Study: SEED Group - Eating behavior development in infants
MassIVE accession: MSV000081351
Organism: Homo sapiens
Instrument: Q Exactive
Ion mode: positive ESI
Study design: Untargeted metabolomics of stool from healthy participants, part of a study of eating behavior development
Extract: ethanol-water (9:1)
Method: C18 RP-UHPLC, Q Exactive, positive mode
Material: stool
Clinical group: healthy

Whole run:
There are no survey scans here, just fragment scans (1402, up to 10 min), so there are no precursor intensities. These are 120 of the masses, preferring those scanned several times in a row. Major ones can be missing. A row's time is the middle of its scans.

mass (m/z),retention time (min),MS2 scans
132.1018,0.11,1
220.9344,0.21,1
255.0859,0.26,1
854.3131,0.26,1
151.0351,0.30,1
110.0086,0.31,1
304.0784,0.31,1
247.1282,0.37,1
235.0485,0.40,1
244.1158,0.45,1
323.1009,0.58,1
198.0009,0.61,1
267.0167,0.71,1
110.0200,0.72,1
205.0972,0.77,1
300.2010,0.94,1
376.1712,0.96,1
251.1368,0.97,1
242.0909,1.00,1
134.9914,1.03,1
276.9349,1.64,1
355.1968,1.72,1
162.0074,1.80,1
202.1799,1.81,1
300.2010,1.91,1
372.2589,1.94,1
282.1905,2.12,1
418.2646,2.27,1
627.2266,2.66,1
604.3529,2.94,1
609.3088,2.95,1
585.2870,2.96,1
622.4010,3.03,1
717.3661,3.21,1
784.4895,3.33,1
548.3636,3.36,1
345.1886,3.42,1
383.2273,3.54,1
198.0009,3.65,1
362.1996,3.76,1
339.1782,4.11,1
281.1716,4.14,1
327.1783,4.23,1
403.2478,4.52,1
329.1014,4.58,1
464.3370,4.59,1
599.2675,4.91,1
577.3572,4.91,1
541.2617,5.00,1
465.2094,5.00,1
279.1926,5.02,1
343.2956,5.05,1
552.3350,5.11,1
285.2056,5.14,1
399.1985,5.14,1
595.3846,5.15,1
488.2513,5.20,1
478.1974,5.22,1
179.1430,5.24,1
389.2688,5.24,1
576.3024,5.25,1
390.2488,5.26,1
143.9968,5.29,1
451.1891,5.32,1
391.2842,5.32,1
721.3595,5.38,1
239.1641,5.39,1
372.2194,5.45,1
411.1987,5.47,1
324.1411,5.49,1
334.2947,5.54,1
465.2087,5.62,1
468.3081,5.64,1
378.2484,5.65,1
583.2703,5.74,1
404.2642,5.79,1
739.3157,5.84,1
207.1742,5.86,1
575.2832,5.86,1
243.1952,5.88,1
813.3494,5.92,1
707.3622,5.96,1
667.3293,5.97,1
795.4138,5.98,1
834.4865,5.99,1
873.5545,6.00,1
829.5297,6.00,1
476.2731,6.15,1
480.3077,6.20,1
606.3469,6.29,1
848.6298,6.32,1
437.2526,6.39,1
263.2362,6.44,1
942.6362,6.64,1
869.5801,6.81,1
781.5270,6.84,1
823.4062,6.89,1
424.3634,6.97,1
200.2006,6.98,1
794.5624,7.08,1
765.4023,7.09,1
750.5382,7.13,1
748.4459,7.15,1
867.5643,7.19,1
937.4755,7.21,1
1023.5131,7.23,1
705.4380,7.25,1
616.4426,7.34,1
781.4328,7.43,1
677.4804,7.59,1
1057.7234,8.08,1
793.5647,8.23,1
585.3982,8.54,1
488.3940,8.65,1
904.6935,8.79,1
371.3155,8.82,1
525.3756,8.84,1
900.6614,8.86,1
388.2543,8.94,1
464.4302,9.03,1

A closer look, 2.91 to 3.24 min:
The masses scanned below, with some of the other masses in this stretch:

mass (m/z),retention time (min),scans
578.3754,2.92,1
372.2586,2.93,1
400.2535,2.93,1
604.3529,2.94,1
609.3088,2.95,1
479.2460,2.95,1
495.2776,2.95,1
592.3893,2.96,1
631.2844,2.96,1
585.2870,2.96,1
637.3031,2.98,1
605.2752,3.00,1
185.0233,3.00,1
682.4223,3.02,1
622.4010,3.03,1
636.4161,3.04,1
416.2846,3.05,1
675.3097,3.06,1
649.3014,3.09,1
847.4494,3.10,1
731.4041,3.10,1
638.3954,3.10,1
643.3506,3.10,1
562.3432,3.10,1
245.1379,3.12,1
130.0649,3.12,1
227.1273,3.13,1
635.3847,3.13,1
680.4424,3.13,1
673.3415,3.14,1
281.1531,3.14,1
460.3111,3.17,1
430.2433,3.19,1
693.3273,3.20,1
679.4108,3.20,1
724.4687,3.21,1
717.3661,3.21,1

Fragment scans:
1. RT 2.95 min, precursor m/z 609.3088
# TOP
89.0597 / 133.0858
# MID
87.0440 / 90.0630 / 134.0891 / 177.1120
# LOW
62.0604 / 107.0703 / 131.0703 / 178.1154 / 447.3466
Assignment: Ion C26H50NaO14+, likely [M+Na]+ of C26H50O14; structure open. This ion alone may not settle the call.

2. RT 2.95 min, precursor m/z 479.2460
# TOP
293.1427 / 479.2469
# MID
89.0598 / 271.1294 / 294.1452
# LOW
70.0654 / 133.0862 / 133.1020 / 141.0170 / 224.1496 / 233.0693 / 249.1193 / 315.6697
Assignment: The ion is C20H40NaO11+. This ion alone may not settle the call.

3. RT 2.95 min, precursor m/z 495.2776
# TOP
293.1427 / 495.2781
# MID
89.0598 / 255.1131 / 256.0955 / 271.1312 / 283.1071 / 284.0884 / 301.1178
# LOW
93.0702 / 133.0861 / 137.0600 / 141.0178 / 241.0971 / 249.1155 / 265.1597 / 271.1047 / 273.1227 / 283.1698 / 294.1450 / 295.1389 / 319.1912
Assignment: Best ion formula, uncertain: C21H44NaO11+. This ion alone may not settle the call.

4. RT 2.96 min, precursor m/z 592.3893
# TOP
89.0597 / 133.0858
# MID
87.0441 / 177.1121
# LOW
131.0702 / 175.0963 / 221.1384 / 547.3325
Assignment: Fragments: 177.1121 C8H17O4+, 89.0597 C4H9O2+, 87.0441 C4H7O2+. Ion C26H58NO13+, likely [M+NH4]+ of C26H54O13; structure open. Likely class: Organooxygen compounds.
Candidates for C26H54O13 [M+NH4]+, with the chance of each: CCOCCOCCOCCOCCOCCOCCOCCOCCOCCOCCOCCOCCO 0.43; OCCOCCOCCOCCOCCOCCCCOCCOCCOCCOCCOCCOCCO 0.05; something else 0.52

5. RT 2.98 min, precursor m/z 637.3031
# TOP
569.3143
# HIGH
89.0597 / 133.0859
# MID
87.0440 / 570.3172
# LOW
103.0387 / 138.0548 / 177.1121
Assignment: Small ions: 89.0597 C4H9O2+, 87.0440 C4H7O2+.

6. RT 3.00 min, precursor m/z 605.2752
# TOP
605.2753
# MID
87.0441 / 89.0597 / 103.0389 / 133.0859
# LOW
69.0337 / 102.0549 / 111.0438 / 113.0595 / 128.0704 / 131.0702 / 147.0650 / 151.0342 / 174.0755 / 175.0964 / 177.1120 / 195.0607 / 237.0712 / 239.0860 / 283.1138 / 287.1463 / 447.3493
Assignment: Candidate ion formulas, none certain: C23H45N2O16+, score 0.59. Under C23H45N2O16+: peaks explained: 103.0389 C4H7O3+, 89.0597 C4H9O2+, 87.0441 C4H7O2+.

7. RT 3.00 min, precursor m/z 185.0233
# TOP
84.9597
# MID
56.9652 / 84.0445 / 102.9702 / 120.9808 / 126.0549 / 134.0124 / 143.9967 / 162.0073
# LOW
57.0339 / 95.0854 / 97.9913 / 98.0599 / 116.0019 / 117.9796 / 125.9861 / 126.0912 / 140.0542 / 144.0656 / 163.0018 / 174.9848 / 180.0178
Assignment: Likely calcium adduct ion: CaC5H9N2O3+.

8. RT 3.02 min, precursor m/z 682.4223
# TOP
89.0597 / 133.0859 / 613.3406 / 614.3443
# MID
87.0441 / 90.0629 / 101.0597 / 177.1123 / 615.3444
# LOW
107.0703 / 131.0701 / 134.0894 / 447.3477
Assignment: Ion C29H64NO16+, likely [M+NH4]+ of C29H60O16; structure open. A better scan would help confirm this.
Candidates for C29H60O16 [M+NH4]+, with the chance of each: OCCOCCOCCOCCOCCOCCOCCOCC(O)COCCOCCOCCOCCOCCOCCO (in silico) 0.07; COC(O)COCCOCCOCCOCCOCCOCCOCCOCCOCCOCCOCCOCCOCCO 0.04; OCCOCCOCCOCCOCCOCCOCC(O)CC(O)COCCOCCOCCOCCOCCOCCO (in silico) 0.03; something else 0.86

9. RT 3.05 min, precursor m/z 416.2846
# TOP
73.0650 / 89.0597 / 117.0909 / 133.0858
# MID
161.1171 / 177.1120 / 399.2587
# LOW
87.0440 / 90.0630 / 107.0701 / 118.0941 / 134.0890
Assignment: Assigned ions: 117.0909 C6H13O2+, 89.0597 C4H9O2+, 73.0650 C4H9O+. [M+NH4]+ of C18H38O9, probably 3,6,9,12,15,18,21,24-octaoxahexacosan-1-ol, CCOCCOCCOCCOCCOCCOCCOCCOCCO. Likely class: Organooxygen compounds.
Candidates for C18H38O9 [M+NH4]+, with the chance of each: 3,6,9,12,15,18,21,24-octaoxahexacosan-1-ol, CCOCCOCCOCCOCCOCCOCCOCCOCCO 0.74; something else 0.26

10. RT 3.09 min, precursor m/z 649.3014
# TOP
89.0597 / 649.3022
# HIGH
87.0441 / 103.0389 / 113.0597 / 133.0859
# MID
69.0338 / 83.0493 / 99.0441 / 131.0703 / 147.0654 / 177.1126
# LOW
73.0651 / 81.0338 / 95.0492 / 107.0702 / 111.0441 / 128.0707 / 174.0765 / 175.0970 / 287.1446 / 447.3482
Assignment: Candidate ion formulas, none certain: C37H45O10+, score 0.50; C25H49N2O17+, score 0.24. Top candidate: [M+H]+ of C37H44O10. Under C37H45O10+: assigned product ions: 131.0703 C6H11O3+, 113.0597 C6H9O2+, 103.0389 C4H7O3+, 87.0441 C4H7O2+, 83.0493 C5H7O+, 69.0338 C4H5O+.

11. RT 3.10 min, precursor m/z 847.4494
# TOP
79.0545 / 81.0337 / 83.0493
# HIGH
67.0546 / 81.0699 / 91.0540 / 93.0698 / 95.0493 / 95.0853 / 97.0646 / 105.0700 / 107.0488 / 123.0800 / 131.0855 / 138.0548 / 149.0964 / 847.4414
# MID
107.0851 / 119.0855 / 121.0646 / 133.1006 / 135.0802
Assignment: Best ion formula, uncertain: C36H72NaO20+. This ion alone may not settle the call.

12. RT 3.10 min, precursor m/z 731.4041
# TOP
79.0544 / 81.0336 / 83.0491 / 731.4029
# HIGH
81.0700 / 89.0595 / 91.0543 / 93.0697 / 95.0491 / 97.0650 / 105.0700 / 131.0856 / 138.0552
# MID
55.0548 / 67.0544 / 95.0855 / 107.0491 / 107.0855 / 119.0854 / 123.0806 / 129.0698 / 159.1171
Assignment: Small ions: 105.0700 C8H9+, 91.0543 C7H7+, 83.0491 C5H7O+, 81.0336 C5H5O+, 79.0544 C6H7+.

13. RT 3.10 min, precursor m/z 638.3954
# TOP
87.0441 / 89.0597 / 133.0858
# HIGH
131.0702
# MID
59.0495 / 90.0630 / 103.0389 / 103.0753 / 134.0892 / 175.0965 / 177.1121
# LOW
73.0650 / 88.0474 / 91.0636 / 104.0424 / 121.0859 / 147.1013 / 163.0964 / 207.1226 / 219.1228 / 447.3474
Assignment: Fragments: 177.1121 C8H17O4+, 175.0965 C8H15O4+, 131.0702 C6H11O3+, 103.0389 C4H7O3+, 89.0597 C4H9O2+, 87.0441 C4H7O2+. Ion C27H60NO15+, likely [M+NH4]+ of C27H56O15; structure open.

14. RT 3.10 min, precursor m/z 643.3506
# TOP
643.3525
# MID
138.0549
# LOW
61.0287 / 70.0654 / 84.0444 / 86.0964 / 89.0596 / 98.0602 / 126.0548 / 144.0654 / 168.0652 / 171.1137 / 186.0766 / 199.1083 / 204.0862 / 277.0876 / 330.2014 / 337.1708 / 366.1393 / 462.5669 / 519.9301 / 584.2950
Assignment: Appears at about the same time as scan 13, and together they fit one molecule, C27H56O15, as [M+NH4]+ there and [M+Na]+ here. From this scan alone: Small ions: 144.0654 C6H10NO3+, 98.0602 C5H8NO+, 89.0596 C4H9O2+, 86.0964 C5H12N+, 70.0654 C4H8N+.

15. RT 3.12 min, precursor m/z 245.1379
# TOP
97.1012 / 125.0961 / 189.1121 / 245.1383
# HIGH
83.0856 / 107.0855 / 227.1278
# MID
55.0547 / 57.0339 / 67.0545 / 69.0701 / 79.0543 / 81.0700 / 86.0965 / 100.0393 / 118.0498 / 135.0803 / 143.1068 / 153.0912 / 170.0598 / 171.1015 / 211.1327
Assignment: Mass differences fit H2O to 227.1278, C6H10O5 to 83.0856. Small ions: 125.0961 C8H13O+, 107.0855 C8H11+, 97.1012 C7H13+, 83.0856 C6H11+, 55.0547 C4H7+.

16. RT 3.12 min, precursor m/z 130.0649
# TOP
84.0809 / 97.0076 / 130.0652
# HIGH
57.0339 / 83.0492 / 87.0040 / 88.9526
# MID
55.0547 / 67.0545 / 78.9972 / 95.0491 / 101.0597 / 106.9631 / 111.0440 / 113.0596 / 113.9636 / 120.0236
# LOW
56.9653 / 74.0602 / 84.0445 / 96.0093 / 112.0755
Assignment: Best ion formula, uncertain: C9H8N+. A better scan would help confirm this. Much of the strong signal is not assigned to this ion.

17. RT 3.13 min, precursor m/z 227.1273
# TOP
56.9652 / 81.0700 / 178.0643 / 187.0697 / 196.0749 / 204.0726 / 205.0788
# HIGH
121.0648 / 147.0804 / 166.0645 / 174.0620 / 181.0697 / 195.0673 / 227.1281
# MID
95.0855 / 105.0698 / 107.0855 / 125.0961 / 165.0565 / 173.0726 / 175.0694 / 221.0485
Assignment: Mass differences fit C5H8O4 to 95.0855, C6H10O4 to 81.0700. Small ions: 125.0961 C8H13O+, 121.0648 C8H9O+, 107.0855 C8H11+, 105.0698 C8H9+, 81.0700 C6H9+.

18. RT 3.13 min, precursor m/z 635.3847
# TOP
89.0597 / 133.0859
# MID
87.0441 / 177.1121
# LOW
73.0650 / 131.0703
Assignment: Fragment formulas: 177.1121 C8H17O4+, 89.0597 C4H9O2+, 87.0441 C4H7O2+. [M+H]+ of C28H58O15, probably HO-PEG14-OH, OCCOCCOCCOCCOCCOCCOCCOCCOCCOCCOCCOCCOCCOCCO. Likely class: Organooxygen compounds.
Candidates for C28H58O15 [M+H]+, with the chance of each: HO-PEG14-OH, OCCOCCOCCOCCOCCOCCOCCOCCOCCOCCOCCOCCOCCOCCO 0.83; something else 0.17

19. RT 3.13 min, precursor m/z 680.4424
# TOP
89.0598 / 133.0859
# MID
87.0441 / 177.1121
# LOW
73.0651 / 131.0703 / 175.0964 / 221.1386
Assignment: Assigned ions: 177.1121 C8H17O4+, 89.0598 C4H9O2+. Ion C30H66NO15+, likely [M+NH4]+ of C30H62O15; structure open. Likely class: Organooxygen compounds.
Candidates for C30H62O15 [M+NH4]+, with the chance of each: CCOCCOCCOCCOCCOCCOCCOCCOCCOCCOCCOCCOCCOCCOCCO 0.43; OCCOCCOCCOCCOCCOCCOCCCCOCCOCCOCCOCCOCCOCCOCCO 0.17; something else 0.40

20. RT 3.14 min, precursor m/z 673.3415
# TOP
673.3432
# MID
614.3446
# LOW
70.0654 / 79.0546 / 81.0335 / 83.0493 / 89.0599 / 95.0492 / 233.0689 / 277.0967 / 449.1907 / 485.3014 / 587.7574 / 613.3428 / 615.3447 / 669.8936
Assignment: Elutes with scan 18, and together they fit one molecule, C28H58O15, as [M+H]+ there and [M+K]+ here. That would make the ion C28H58KO15+.

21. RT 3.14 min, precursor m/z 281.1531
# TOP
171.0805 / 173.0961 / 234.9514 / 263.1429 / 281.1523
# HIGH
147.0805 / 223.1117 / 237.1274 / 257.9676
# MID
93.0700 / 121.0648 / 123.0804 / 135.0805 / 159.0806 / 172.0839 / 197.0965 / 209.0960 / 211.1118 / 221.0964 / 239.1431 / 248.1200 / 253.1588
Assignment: Assigned product ions: 263.1429 C19H19O+, 223.1117 C16H15O+, 173.0961 C12H13O+, 171.0805 C12H11O+. The ion is C19H21O2+.
Candidates, with the chance of each: CC12C=CC(=O)C=C1C=CC1C2CC(O)C2(C)C(=O)CCC12 as [M+H-H2O]+ 0.21; CC12C=CC(=O)C=C1C=CC1=C2CCC2(C)C(=O)CCC12 as [M+H]+ 0.11; CC12C=CC(=O)C=C1C=CC1C2CCC2(C)C(=O)CCC12O as [M+H-H2O]+ (in silico) 0.03; something else 0.65

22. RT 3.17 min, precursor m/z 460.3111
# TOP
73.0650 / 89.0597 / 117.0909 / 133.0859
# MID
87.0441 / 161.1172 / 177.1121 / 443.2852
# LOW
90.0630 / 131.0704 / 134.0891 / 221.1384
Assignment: Fragments: 117.0909 C6H13O2+, 89.0597 C4H9O2+. [M+NH4]+ of C20H42O10, probably PEG-10EO, CCOCCOCCOCCOCCOCCOCCOCCOCCOCCO. Likely class: Organooxygen compounds.
Candidates for C20H42O10 [M+NH4]+, with the chance of each: PEG-10EO, CCOCCOCCOCCOCCOCCOCCOCCOCCOCCO 0.74; something else 0.26

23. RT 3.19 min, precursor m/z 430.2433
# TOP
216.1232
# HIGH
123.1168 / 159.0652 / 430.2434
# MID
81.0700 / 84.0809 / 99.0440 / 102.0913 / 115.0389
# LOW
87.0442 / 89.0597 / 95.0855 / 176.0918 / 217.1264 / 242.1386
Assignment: Peaks explained: 216.1232 C10H18NO4+, 159.0652 C7H11O4+, 123.1168 C9H15+. [M+H]+ of C21H35NO8, probably COC(=O)CCC(=O)OCCN1C(C)(C)CC(OC(=O)CCC(=O)OC)CC1(C)C. Likely class: Carboxylic acids and derivatives.
Candidates for C21H35NO8 [M+H]+, with the chance of each: COC(=O)CCC(=O)OCCN1C(C)(C)CC(OC(=O)CCC(=O)OC)CC1(C)C 0.78; something else 0.22

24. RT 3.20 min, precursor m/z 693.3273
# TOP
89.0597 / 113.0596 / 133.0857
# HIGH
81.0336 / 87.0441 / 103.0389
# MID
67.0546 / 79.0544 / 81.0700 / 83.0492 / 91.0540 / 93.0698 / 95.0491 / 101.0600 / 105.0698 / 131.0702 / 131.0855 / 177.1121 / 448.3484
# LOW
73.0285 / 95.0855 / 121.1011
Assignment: Candidate ion formulas, none certain: C39H49O11+, score 0.54. Top candidate: [M+H]+ of C39H48O11. Under C39H49O11+: assigned product ions: 113.0596 C6H9O2+, 103.0389 C4H7O3+, 87.0441 C4H7O2+, 81.0336 C5H5O+.

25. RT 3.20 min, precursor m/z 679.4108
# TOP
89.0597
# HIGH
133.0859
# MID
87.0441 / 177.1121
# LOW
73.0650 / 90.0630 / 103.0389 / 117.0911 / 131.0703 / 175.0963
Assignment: Peaks explained: 177.1121 C8H17O4+, 89.0597 C4H9O2+, 87.0441 C4H7O2+. [M+H]+ of C30H62O16, probably HO-PEG15-OH, OCCOCCOCCOCCOCCOCCOCCOCCOCCOCCOCCOCCOCCOCCOCCO. Likely class: Organooxygen compounds.
Candidates for C30H62O16 [M+H]+, with the chance of each: HO-PEG15-OH, OCCOCCOCCOCCOCCOCCOCCOCCOCCOCCOCCOCCOCCOCCOCCO 0.86; something else 0.14

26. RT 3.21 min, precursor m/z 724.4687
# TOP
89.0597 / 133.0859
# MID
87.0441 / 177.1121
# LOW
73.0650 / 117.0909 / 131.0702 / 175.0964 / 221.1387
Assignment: Assigned product ions: 177.1121 C8H17O4+, 89.0597 C4H9O2+, 87.0441 C4H7O2+. Best ion formula, uncertain: C32H70NO16+.
Candidates for C32H66O16 [M+NH4]+, with the chance of each: OCCOCCOCCOCCOCCOCCOCCOCCCCOCCOCCOCCOCCOCCOCCOCCO (in silico) 0.11; CCOCCOCCOCCOCCOCCOCCOCCOCCOCCOCCOCCOCCOCCOCCOCCO 0.04; something else 0.85

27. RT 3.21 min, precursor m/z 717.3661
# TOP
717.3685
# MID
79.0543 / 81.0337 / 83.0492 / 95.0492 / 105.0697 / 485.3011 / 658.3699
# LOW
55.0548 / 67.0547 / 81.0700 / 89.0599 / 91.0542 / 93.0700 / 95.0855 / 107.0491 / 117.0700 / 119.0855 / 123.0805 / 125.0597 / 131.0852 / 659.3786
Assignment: Elutes with scan 25, and together they fit one molecule, C30H62O16, as [M+H]+ there and [M+K]+ here. Without that clue: Small ions: 105.0697 C8H9+, 95.0492 C6H7O+, 83.0492 C5H7O+, 81.0337 C5H5O+, 79.0543 C6H7+. Candidate ion formulas, none certain: C39H57O10S+, score 0.21.

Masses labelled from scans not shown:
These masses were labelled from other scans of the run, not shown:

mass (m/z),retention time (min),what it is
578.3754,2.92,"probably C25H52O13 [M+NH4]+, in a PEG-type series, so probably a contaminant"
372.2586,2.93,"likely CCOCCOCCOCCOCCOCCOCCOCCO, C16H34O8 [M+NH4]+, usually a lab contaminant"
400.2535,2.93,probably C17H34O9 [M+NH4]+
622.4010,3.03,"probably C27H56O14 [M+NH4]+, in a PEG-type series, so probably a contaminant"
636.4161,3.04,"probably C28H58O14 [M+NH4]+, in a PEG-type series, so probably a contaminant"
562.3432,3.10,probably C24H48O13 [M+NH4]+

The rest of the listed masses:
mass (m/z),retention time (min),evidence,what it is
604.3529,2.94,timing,probably [M+NH4]+ of the molecule that gives 609.3088 (C26H50O14)
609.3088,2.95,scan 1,probably C26H50O14 [M+Na]+
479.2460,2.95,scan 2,probably C20H40NaO11+
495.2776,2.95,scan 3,tentatively C21H44NaO11+
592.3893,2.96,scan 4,"probably C26H54O13 [M+NH4]+, in a PEG-type series, so probably a contaminant"
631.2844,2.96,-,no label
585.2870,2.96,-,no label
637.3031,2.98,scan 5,no label
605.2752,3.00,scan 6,no label
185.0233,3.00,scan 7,probably a calcium adduct ion
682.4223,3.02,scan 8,"probably C29H60O16 [M+NH4]+, in a PEG-type series, so probably a contaminant"
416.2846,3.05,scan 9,"likely 3,6,9,12,15,18,21,24-octaoxahexacosan-1-ol, C18H38O9 [M+NH4]+, usually a lab contaminant"
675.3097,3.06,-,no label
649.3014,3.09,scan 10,no label
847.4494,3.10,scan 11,tentatively C36H72NaO20+
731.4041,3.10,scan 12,no label
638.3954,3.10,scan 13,"probably C27H56O15 [M+NH4]+, in a PEG-type series, so probably a contaminant"
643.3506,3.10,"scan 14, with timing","probably [M+Na]+ of the molecule that gives 638.3954 (C27H56O15), in a PEG-type series, so probably a contaminant"
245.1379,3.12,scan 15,no label
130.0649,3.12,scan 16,tentatively C9H8N+ (the spectrum may be mixed)
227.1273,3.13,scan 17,no label
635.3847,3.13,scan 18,"likely HO-PEG14-OH, C28H58O15 [M+H]+, usually a lab contaminant"
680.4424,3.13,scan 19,"probably C30H62O15 [M+NH4]+, in a PEG-type series, so probably a contaminant"
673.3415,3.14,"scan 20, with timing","probably [M+K]+ of the molecule that gives 635.3847 (likely HO-PEG14-OH), usually a lab contaminant"
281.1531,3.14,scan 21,C19H21O2+
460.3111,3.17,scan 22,"likely PEG-10EO, C20H42O10 [M+NH4]+, usually a lab contaminant"
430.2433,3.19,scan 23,"likely COC(=O)CCC(=O)OCCN1C(C)(C)CC(OC(=O)CCC(=O)OC)CC1(C)C, C21H35NO8 [M+H]+, usually a lab contaminant"
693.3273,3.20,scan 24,no label
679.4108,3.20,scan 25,"likely HO-PEG15-OH, C30H62O16 [M+H]+, usually a lab contaminant"
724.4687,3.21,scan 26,"tentatively C32H70NO16+, in a PEG-type series, so probably a contaminant"
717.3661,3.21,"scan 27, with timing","probably [M+K]+ of the molecule that gives 679.4108 (likely HO-PEG15-OH), usually a lab contaminant"

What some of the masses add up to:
- At 2.95 min, 2 masses probably come from one molecule, C26H50O14: 609.3088 [M+Na]+ and 604.3529 [M+NH4]+.
- At 3.10 min, 2 masses probably come from one molecule, C27H56O15, in a PEG-type series, so probably a contaminant: 638.3954 [M+NH4]+ and 643.3506 [M+Na]+.
- At 3.13 min, 2 masses probably come from one molecule, likely HO-PEG14-OH (C28H58O15), usually a lab contaminant: 635.3847 [M+H]+ and 673.3415 [M+K]+.
- At 3.20 min, 2 masses probably come from one molecule, likely HO-PEG15-OH (C30H62O16), usually a lab contaminant: 679.4108 [M+H]+ and 717.3661 [M+K]+.